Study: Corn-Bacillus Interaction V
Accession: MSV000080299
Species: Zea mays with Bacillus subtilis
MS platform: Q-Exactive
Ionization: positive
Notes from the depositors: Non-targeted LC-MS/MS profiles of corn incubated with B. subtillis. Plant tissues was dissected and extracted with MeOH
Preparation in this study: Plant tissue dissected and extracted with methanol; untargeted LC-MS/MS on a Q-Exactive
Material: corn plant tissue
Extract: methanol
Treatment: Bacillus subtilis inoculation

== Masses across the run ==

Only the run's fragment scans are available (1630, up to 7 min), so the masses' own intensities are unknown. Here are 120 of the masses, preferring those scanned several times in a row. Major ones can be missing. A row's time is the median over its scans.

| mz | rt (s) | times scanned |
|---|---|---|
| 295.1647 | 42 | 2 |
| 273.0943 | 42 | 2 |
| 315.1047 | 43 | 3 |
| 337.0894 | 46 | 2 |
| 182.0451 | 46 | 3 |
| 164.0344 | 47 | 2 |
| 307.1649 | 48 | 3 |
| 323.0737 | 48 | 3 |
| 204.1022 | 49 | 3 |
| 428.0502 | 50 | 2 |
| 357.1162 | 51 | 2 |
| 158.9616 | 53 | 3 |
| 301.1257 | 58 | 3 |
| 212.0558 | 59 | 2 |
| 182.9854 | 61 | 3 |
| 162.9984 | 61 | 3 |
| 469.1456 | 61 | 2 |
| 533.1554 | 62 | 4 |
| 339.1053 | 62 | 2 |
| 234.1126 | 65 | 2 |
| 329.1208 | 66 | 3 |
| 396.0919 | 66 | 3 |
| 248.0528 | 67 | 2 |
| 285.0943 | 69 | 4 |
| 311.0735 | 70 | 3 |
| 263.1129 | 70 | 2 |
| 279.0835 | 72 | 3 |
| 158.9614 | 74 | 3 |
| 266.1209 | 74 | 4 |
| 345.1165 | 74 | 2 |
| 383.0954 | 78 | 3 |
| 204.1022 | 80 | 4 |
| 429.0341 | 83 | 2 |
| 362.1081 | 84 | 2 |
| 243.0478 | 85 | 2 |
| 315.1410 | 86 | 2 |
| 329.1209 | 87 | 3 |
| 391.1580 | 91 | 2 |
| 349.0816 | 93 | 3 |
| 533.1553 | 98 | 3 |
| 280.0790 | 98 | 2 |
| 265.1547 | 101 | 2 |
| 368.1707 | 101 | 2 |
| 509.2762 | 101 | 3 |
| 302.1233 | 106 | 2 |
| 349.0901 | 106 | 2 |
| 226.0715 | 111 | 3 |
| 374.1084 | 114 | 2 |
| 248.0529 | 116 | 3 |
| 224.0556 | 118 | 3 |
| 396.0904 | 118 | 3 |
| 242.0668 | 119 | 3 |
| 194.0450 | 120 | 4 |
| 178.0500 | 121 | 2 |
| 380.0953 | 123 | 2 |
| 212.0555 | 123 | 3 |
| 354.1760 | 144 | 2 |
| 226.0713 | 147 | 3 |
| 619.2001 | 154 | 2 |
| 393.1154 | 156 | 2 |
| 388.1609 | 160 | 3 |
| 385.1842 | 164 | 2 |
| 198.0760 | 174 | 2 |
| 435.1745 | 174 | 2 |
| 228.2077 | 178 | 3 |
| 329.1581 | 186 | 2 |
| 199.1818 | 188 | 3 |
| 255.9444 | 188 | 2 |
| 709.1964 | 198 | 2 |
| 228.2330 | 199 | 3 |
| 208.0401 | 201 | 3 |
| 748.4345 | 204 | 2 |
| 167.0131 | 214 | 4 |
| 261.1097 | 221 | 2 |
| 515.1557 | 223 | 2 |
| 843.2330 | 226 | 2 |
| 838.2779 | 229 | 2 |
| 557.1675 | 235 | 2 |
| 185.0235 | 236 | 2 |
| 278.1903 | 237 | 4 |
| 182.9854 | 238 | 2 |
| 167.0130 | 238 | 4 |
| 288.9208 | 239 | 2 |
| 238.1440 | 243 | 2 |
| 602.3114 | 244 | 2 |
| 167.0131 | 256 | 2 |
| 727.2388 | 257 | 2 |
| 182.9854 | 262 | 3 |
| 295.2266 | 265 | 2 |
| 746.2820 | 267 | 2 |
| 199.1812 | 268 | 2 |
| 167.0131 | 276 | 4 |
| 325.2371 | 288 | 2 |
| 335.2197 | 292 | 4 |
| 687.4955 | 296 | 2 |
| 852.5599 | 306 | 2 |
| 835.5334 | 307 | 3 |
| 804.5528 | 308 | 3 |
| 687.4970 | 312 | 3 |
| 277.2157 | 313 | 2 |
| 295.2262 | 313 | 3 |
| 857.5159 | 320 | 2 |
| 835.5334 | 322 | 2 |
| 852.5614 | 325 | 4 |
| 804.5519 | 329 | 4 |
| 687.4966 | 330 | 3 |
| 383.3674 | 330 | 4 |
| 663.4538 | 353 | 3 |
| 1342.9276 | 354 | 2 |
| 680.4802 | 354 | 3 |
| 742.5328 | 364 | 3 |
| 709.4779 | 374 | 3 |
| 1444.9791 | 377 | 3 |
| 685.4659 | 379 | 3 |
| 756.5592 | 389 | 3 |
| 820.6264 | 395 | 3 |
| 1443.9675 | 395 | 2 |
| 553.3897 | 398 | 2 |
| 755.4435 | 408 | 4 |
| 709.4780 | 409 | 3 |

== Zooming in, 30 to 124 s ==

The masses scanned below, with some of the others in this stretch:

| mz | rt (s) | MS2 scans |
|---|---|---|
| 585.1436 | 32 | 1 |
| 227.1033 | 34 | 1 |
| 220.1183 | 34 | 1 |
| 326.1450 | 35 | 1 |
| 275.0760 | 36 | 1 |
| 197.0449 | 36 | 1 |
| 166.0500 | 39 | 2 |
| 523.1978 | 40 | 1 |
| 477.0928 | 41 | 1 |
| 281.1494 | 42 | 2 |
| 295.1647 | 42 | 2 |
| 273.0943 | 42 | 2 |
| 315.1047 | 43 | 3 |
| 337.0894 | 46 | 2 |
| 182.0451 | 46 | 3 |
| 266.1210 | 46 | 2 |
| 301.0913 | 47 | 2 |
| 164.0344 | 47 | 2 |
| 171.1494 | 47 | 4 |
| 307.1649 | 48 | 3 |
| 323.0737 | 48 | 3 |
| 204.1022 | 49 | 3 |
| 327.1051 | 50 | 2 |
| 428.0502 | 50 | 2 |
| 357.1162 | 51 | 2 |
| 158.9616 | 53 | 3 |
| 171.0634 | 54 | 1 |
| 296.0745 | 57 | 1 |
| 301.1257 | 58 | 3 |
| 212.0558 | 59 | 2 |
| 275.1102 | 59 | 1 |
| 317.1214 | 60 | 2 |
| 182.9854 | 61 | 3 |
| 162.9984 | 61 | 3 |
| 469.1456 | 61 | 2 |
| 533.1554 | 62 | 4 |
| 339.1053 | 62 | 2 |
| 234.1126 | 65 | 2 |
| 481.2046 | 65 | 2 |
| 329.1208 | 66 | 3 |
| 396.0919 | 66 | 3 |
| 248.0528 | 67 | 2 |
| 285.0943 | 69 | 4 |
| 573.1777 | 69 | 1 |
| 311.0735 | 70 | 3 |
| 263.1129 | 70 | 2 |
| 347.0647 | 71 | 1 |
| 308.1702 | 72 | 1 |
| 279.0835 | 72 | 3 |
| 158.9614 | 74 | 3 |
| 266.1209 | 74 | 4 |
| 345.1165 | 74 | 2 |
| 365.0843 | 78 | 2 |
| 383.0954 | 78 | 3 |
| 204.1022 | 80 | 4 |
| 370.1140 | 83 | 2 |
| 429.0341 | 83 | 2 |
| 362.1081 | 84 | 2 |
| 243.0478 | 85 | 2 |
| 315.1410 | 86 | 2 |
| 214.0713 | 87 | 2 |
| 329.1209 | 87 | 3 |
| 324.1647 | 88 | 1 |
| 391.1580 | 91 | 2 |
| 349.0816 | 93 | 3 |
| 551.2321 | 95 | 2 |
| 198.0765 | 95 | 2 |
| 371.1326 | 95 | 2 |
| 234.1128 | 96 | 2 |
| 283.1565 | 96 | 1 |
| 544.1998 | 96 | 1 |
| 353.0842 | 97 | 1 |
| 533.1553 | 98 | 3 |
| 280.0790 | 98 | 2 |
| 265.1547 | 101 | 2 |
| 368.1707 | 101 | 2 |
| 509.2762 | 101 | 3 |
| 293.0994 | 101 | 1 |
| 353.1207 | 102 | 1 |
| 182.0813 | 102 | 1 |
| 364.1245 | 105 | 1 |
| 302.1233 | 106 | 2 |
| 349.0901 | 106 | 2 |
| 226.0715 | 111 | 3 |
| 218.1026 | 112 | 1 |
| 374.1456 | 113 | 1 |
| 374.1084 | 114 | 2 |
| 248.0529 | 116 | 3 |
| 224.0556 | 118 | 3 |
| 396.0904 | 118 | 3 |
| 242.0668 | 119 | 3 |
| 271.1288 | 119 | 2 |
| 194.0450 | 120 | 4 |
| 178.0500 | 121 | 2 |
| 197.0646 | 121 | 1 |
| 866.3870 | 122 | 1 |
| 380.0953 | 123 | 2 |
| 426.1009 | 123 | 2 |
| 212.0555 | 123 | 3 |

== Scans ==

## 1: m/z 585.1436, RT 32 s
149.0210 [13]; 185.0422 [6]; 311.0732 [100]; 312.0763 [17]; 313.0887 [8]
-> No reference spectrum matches. Candidate ion formulas, none certain: C23H30NaO16+, score 0.26.

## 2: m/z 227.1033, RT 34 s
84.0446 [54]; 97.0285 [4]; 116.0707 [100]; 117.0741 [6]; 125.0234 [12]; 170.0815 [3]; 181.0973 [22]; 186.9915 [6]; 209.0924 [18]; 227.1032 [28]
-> Formula C10H14N2O4, ion [M+H]+. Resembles PyroGlu-Pro (O=C1CCC(C(=O)N2CCCC2C(=O)O)N1) but not peak for peak; possibly an isomer. (Organic acids and derivatives / Carboxylic acids and derivatives).
Annotated peaks: 84.0446 C4H6NO+; 116.0707 C5H10NO2+; 181.0973 C9H13N2O2+ loss of CH2O2; 209.0924 C10H13N2O3+ loss of H2O; 227.1032 C10H15N2O4+ (precursor)

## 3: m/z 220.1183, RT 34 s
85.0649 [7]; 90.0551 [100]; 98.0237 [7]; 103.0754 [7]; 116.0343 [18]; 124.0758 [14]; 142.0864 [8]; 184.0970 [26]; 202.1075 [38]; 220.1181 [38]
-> [M+H]+ of pantothenic acid (C9H17NO5); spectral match. O=C(O)CCNC(=O)C(O)C(C)(C)CO. Compound class: Organic oxygen compounds / Organooxygen compounds.
Annotated peaks: 85.0649 C5H9O+; 90.0551 C3H8NO2+; 98.0237 C4H4NO2+; 103.0754 C5H11O2+ (*C(O)C(C)(C)CO); 116.0343 C4H6NO3+ (*C(=O)NCCC(=O)O); 124.0758 C7H10NO+; 142.0864 C7H12NO2+ loss of C2H6O3; 184.0970 C9H14NO3+ loss of 2 H2O; 202.1075 C9H16NO4+ loss of H2O; 220.1181 C9H18NO5+ (precursor)

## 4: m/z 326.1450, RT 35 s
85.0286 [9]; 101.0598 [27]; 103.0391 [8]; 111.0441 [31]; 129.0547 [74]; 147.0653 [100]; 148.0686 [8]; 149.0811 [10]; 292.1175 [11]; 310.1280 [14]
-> C12H24NO9+; most likely C12H20O9 as [M+NH4]+. No structure assigned. Confidence 0.97.
Annotated peaks: 85.0286 C4H5O2+; 101.0598 C5H9O2+; 103.0391 C4H7O3+; 111.0441 C6H7O2+; 129.0547 C6H9O3+; 147.0653 C6H11O4+; 149.0811 C6H13O4+

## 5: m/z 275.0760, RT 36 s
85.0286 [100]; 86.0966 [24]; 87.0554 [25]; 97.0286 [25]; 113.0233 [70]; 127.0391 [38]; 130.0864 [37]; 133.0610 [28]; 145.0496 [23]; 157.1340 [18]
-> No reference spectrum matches. No formula scored well. Precursor loses C6H10O5 to 113.0233. Fragments with one fitting formula: 113.0233 C5H5O3+, 97.0286 C5H5O2+, 87.0554 C3H7N2O+, 85.0286 C4H5O2+.

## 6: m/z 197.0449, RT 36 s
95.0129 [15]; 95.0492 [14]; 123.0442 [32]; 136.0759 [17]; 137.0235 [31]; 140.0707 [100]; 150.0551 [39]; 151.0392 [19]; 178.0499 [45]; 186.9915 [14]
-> Ion formula probably C9H9O5+. The call may need more than this one scan. Some main peaks are unassigned, so the spectrum may be mixed.

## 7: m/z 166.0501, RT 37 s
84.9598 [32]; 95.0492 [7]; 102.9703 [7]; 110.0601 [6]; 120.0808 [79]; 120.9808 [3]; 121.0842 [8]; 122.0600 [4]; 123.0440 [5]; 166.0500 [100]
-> Ion formula probably C8H8NO3+. A better scan would help confirm this. Some main peaks are unassigned, so the spectrum may be mixed.

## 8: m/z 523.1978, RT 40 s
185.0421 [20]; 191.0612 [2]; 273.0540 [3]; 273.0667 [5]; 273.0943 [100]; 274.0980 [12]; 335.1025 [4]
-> C20H36NaO14+; most likely C10H18O7 as [2M+Na]+. No structure assigned. Another ion of the same compound would help confirm this. Confidence 0.71.
Annotated peaks: 185.0421 C6H10NaO5+; 273.0943 C10H18NaO7+

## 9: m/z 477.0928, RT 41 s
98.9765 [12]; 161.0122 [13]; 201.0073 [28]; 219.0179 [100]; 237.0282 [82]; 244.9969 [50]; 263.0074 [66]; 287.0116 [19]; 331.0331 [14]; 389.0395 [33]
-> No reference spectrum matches. No formula scored well. Precursor loses C6H10O4 to 331.0331.

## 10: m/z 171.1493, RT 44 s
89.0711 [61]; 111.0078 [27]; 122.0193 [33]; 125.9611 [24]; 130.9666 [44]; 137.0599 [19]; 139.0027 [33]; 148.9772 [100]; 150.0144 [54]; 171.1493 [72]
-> Ion formula probably C9H19N2O+. Some main peaks are unassigned, so the spectrum may be mixed.

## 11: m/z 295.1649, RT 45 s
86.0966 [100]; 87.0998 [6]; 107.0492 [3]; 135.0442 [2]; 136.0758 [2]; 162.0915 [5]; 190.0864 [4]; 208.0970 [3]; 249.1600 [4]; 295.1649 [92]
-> Ion formula probably C15H23N2O4+. Confidence 0.64. Class: Carboxylic acids and derivatives.
Possible structures for C15H22N2O4 [M+H]+ (probability): H-Leu-Tyr-OH, CC(C)CC(N)C(=O)NC(Cc1ccc(O)cc1)C(=O)O, p=0.15; Ile-Tyr, CCC(C)C(N)C(=O)NC(Cc1ccc(O)cc1)C(=O)O, p=0.05; none of these, p=0.80
Annotated peaks: 86.0966 C5H12N+; 162.0915 C10H12NO+; 190.0864 C11H12NO2+; 295.1649 C15H23N2O4+ (precursor)

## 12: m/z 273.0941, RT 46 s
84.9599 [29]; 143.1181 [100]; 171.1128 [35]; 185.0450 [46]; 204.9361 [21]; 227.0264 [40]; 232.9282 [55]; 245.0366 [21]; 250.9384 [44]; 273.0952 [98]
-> Appears at about the same time as scan 8, and the two masses fit one molecule, C10H18O7, as [2M+Na]+ there and [M+Na]+ here. That would make the ion C10H18NaO7+.

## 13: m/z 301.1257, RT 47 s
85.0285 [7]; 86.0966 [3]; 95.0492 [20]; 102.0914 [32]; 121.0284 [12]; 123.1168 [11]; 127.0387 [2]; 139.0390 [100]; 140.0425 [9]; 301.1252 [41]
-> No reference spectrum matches. No formula scored well. Fragments with one fitting formula: 123.1168 C9H15+, 85.0285 C4H5O2+.

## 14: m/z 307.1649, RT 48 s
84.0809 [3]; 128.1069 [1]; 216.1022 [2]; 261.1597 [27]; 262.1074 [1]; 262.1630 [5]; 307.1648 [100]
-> Ion formula probably C16H23N2O4+. A better scan would help confirm this. Confidence 0.84.
Annotated peaks: 84.0809 C5H10N+; 128.1069 C7H14NO+; 216.1022 C13H14NO2+ loss of C3H9NO2; 261.1597 C15H21N2O2+ loss of CH2O2; 307.1648 C16H23N2O4+ (precursor)

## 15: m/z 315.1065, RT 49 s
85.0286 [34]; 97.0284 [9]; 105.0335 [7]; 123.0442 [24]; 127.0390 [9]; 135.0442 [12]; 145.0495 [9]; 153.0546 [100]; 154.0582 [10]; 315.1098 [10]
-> Ion formula probably C14H19O8+. Another ion of the same compound would help confirm this. Confidence 0.72.
Annotated peaks: 85.0286 C4H5O2+; 97.0284 C5H5O2+; 105.0335 C7H5O+; 123.0442 C7H7O2+; 127.0390 C6H7O3+; 135.0442 C8H7O2+; 145.0495 C6H9O4+; 153.0546 C8H9O3+; 315.1098 C14H19O8+ (precursor)

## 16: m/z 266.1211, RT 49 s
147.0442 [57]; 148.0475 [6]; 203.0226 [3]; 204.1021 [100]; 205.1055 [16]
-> C14H20NO2S+; most likely C14H20NO2S as [M]+. No structure assigned. Confidence 0.87.
Possible structures for C14H20NO2S [M]+ (probability): C[S+](C)CCCNC(=O)C=Cc1ccc(O)cc1 (in silico), p=0.24; none of these, p=0.76
Annotated peaks: 147.0442 C9H7O2+; 204.1021 C12H14NO2+ loss of C2H6S

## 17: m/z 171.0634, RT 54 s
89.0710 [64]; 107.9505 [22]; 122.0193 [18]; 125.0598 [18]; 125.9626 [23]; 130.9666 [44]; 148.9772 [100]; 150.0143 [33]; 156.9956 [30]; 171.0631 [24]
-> Ion formula probably C6H12NaO4+. The call may need more than this one scan. Some main peaks are unassigned, so the spectrum may be mixed.

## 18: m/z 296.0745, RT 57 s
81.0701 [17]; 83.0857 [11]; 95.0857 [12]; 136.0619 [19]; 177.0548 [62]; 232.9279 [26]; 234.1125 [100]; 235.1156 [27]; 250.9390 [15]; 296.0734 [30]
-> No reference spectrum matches. No formula scored well. Fragments with one fitting formula: 95.0857 C7H11+, 83.0857 C6H11+, 81.0701 C6H9+.

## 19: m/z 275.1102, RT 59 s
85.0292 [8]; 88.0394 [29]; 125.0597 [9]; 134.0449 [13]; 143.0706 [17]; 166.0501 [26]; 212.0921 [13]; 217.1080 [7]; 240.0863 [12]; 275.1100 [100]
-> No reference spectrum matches. No formula scored well. Fragments with one fitting formula: 88.0394 C3H6NO2+, 85.0292 C4H5O2+.

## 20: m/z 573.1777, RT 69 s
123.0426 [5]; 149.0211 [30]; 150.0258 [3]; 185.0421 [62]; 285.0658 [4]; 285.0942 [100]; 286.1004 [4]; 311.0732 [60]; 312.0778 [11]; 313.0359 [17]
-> C23H34NaO15+; most likely C23H34O15 as [M+Na]+. No structure assigned. Confidence 0.78.
Annotated peaks: 123.0426 C5H8NaO2+; 149.0211 C6H6NaO3+; 185.0421 C6H10NaO5+; 285.0942 C11H18NaO7+; 311.0732 C12H16NaO8+; 313.0359 C16H9O7+

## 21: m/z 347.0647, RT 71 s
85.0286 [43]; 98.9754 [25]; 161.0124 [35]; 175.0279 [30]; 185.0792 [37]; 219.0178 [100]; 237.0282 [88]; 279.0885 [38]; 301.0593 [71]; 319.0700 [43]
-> Reads as metal adduct ion. Confidence 0.52.

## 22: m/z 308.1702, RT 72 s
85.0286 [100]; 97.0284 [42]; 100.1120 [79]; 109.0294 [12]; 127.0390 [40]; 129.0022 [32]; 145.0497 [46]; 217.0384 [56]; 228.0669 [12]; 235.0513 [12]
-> Ion formula probably C13H26NO7+. Confidence 0.51.
Annotated peaks: 85.0286 C4H5O2+; 97.0284 C5H5O2+; 100.1120 C6H14N+; 109.0294 C6H5O2+; 127.0390 C6H7O3+; 145.0497 C6H9O4+

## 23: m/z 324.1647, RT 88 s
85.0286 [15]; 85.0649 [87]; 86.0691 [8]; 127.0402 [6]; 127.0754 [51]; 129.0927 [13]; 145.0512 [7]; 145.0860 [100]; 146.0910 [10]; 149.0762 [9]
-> Ion formula probably C13H26NO8+. Another ion of the same compound would help confirm this. Confidence 0.71.
Annotated peaks: 85.0286 C4H5O2+; 85.0649 C5H9O+; 127.0754 C7H11O2+; 145.0860 C7H13O3+

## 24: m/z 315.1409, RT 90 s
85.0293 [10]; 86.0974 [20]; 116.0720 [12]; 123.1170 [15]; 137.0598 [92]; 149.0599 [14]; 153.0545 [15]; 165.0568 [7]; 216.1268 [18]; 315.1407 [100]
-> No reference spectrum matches. No formula scored well. Fragments with one fitting formula: 123.1170 C9H15+, 85.0293 C4H5O2+.

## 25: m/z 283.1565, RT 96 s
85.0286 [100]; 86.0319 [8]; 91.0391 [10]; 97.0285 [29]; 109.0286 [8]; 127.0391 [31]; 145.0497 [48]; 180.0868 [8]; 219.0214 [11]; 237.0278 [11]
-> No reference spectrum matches. No formula scored well. Fragments with one fitting formula: 91.0391 C3H7O3+.

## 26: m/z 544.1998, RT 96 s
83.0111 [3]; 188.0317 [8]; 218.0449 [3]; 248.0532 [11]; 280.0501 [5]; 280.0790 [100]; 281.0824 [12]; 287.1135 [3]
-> Ion formula probably C23H31N5NaO9+. Another ion of the same compound would help confirm this. Confidence 0.70.
Annotated peaks: 188.0317 C8H7NNaO3+

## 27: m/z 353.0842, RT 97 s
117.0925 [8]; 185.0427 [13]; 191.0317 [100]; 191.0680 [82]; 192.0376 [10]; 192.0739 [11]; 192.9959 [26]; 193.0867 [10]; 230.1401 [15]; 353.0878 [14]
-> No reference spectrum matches. Candidate ion formulas, none certain: C12H21N2O6S2+, score 0.09. Precursor loses C6H10O5 to 191.0317.

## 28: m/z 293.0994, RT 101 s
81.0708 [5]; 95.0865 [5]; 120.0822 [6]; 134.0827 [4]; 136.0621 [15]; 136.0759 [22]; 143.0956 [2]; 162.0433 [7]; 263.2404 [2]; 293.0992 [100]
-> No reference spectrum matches. No formula scored well. Fragments with one fitting formula: 136.0759 C8H10NO+, 81.0708 C6H9+.

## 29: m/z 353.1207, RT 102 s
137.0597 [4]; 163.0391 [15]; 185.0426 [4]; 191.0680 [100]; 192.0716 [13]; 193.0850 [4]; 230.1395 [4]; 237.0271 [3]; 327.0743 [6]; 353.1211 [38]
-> C15H22NaO8+; most likely C15H22O8 as [M+Na]+. No structure assigned. A better scan would help confirm this. Confidence 0.91.
Annotated peaks: 137.0597 C8H9O2+; 163.0391 C9H7O3+; 191.0680 C9H12NaO3+; 353.1211 C15H22NaO8+ (precursor)

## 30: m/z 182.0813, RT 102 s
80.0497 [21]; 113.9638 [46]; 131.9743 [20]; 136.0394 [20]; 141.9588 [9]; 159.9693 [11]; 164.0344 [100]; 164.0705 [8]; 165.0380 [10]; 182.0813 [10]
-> C9H12NO3+; most likely C9H11NO3 as [M+H]+. No structure assigned. Some main peaks are unassigned, so the spectrum may be mixed.

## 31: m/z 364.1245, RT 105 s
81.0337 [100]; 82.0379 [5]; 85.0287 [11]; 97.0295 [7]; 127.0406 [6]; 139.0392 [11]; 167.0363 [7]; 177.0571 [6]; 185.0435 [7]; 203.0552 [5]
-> C14H22NO10+; most likely C14H18O10 as [M+NH4]+. No structure assigned. Confidence 0.90. Class: Organooxygen compounds.
Possible structures for C14H18O10 [M+NH4]+ (probability): O=C(O)CC(=O)OCC1OC(OCc2ccco2)C(O)C(O)C1O (in silico), p=0.16; none of these, p=0.84
Annotated peaks: 81.0337 C5H5O+; 85.0287 C4H5O2+; 139.0392 C7H7O3+; 185.0435 C8H9O5+; 203.0552 C8H11O6+

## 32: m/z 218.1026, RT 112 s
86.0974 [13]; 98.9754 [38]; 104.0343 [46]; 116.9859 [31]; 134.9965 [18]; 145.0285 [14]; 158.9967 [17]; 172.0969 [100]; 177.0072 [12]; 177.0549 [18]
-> C9H16NO5+; most likely C9H15NO5 as [M+H]+. No structure assigned. Some main peaks are unassigned, so the spectrum may be mixed.

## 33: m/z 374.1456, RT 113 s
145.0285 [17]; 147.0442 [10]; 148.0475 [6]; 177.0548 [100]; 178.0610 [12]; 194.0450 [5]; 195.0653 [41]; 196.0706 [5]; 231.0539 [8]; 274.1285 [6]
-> [M+NH4]+ of C16H20O9; a weak lead is COc1cc(C=CC(=O)O)ccc1OC1OC(CO)C(O)C(O)C1O or something close to it. Confidence 0.57. Class: Organooxygen compounds.
Annotated peaks: 145.0285 C9H5O2+; 147.0442 C9H7O2+; 177.0548 C10H9O3+; 194.0450 C9H8NO4+; 195.0653 C10H11O4+; 274.1285 C12H20NO6+

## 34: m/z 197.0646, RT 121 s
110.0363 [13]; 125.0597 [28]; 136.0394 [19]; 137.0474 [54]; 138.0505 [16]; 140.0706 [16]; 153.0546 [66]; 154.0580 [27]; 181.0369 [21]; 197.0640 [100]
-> C9H10NO4+; most likely C9H9NO4 as [M+H]+. No structure assigned. The selected precursor is its M+1 isotope peak. Confidence 0.84.

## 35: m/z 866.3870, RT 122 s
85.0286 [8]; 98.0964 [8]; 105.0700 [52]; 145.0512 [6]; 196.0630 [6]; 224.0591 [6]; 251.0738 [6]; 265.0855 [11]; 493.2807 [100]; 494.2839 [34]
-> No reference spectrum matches. No formula scored well. Fragments with one fitting formula: 105.0700 C8H9+, 98.0964 C6H12N+, 85.0286 C4H5O2+.

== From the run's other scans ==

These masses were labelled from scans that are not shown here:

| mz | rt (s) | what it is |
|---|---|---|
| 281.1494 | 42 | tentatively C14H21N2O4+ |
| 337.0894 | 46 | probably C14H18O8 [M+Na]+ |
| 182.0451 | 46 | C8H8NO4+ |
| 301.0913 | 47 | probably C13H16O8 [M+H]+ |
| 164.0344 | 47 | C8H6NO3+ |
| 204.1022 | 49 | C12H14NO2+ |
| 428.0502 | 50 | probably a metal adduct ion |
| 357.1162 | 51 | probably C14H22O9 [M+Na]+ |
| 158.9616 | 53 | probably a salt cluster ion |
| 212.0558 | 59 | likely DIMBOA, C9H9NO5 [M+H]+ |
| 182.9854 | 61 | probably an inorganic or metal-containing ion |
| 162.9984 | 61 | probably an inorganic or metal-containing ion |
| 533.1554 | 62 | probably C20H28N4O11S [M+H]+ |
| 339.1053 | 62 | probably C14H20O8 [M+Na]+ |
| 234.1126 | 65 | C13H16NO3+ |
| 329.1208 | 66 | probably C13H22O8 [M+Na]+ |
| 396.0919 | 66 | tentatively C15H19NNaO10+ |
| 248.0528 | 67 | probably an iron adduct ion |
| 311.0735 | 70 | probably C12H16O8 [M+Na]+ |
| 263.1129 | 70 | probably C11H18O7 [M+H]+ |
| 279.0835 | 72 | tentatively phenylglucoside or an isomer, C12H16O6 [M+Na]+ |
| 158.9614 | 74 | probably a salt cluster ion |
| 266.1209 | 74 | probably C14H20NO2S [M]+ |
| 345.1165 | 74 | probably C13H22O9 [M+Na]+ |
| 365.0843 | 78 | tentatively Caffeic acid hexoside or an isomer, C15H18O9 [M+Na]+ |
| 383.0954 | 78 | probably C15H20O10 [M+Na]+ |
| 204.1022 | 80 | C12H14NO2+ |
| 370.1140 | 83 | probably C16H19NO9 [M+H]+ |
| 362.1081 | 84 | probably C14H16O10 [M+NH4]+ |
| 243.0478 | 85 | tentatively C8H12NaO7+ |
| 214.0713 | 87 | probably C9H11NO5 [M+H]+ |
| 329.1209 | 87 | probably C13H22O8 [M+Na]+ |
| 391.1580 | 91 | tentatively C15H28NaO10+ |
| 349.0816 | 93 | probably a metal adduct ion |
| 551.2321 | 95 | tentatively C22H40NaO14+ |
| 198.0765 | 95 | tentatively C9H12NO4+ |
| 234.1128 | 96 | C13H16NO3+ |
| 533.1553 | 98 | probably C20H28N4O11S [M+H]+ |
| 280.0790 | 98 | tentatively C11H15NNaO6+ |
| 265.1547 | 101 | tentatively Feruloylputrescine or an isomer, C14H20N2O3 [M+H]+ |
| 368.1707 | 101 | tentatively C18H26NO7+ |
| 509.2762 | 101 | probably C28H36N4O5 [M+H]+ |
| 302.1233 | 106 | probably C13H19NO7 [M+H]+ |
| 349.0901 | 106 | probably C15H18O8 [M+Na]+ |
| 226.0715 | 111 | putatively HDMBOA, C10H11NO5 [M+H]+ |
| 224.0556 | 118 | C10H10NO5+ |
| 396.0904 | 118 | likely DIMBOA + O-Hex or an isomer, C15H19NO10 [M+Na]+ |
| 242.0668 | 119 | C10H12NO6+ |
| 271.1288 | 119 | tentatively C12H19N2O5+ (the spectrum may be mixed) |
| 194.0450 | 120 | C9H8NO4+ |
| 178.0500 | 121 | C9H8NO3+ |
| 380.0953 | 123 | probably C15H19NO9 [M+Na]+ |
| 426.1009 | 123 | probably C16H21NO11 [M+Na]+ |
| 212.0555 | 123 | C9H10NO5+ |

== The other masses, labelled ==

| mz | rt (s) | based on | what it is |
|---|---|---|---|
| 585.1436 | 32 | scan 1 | unassigned |
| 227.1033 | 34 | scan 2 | tentatively PyroGlu-Pro or an isomer, C10H14N2O4 [M+H]+ |
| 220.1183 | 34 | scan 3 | putatively pantothenic acid, C9H17NO5 [M+H]+ |
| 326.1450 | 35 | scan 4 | probably C12H20O9 [M+NH4]+ |
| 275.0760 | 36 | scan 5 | unassigned |
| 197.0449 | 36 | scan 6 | tentatively C9H9O5+ (the spectrum may be mixed) |
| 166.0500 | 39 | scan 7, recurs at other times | tentatively C8H8NO3+ (the spectrum may be mixed) (perhaps background, or a peak's tail) |
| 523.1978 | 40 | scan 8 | probably C10H18O7 [2M+Na]+ |
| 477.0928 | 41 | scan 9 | unassigned |
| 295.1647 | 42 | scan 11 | tentatively C15H23N2O4+ |
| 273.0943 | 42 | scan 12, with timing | probably [M+Na]+ of the molecule that gives 523.1978 (C10H18O7) |
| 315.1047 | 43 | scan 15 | tentatively C14H19O8+ |
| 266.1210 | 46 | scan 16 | probably C14H20NO2S [M]+ |
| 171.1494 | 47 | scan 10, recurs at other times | tentatively C9H19N2O+ (the spectrum may be mixed) (perhaps background, or a peak's tail) |
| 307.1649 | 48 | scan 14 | tentatively C16H23N2O4+ |
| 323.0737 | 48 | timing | probably [M+Na]+ of the molecule that gives 301.0913 (C13H16O8) |
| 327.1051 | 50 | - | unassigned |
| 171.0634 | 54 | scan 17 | tentatively C6H12NaO4+ (the spectrum may be mixed) |
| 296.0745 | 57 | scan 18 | unassigned |
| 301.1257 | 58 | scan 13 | unassigned |
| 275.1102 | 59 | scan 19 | unassigned |
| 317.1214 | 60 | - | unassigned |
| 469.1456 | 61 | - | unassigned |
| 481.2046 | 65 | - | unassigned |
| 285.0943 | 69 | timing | probably [M+Na]+ of the molecule that gives 263.1129 (C11H18O7) |
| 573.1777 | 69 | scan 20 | probably C23H34O15 [M+Na]+ |
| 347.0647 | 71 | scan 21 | probably a metal adduct ion |
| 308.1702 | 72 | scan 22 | tentatively C13H26NO7+ |
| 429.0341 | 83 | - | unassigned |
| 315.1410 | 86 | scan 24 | unassigned |
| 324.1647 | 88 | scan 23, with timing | probably [M+NH4]+ of the molecule that gives 329.1209 (C13H22O8) |
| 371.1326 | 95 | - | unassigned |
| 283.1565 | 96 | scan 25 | unassigned |
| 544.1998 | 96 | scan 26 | tentatively C23H31N5NaO9+ |
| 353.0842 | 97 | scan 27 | unassigned |
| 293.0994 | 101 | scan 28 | unassigned |
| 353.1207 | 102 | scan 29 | probably C15H22O8 [M+Na]+ |
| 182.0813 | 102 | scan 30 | probably C9H11NO3 [M+H]+ (the spectrum may be mixed) |
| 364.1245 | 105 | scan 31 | probably C14H18O10 [M+NH4]+ |
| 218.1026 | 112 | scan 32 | probably C9H15NO5 [M+H]+ (the spectrum may be mixed) |
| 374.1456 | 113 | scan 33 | tentatively COc1cc(C=CC(=O)O)ccc1OC1OC(CO)C(O)C(O)C1O or an isomer, C16H20O9 [M+NH4]+ |
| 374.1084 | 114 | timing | probably [M+H]+ of the molecule that gives 396.0904 (likely DIMBOA + O-Hex or an isomer) |
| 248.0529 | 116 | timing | probably [M+Na]+ of the molecule that gives 226.0715 (putatively HDMBOA) |
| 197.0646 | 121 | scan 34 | perhaps an isotope peak of C9H10NO4+ |
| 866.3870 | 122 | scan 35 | unassigned |

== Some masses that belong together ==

- At 40 s, 2 masses probably come from one molecule, C10H18O7: 523.1978 [2M+Na]+ and 273.0943 [M+Na]+.
- At 47 s, 2 masses probably come from one molecule, C13H16O8: 301.0913 [M+H]+ and 323.0737 [M+Na]+.
- At 70 s, 2 masses probably come from one molecule, C11H18O7: 263.1129 [M+H]+ and 285.0943 [M+Na]+.
- At 87 s, 2 masses probably come from one molecule, C13H22O8: 329.1209 [M+Na]+ and 324.1647 [M+NH4]+.
- At 111 s, 2 masses probably come from one molecule, putatively HDMBOA (C10H11NO5): 226.0715 [M+H]+ and 248.0529 [M+Na]+.
- At 118 s, 2 masses probably come from one molecule, likely DIMBOA + O-Hex or an isomer (C15H19NO10): 396.0904 [M+Na]+ and 374.1084 [M+H]+.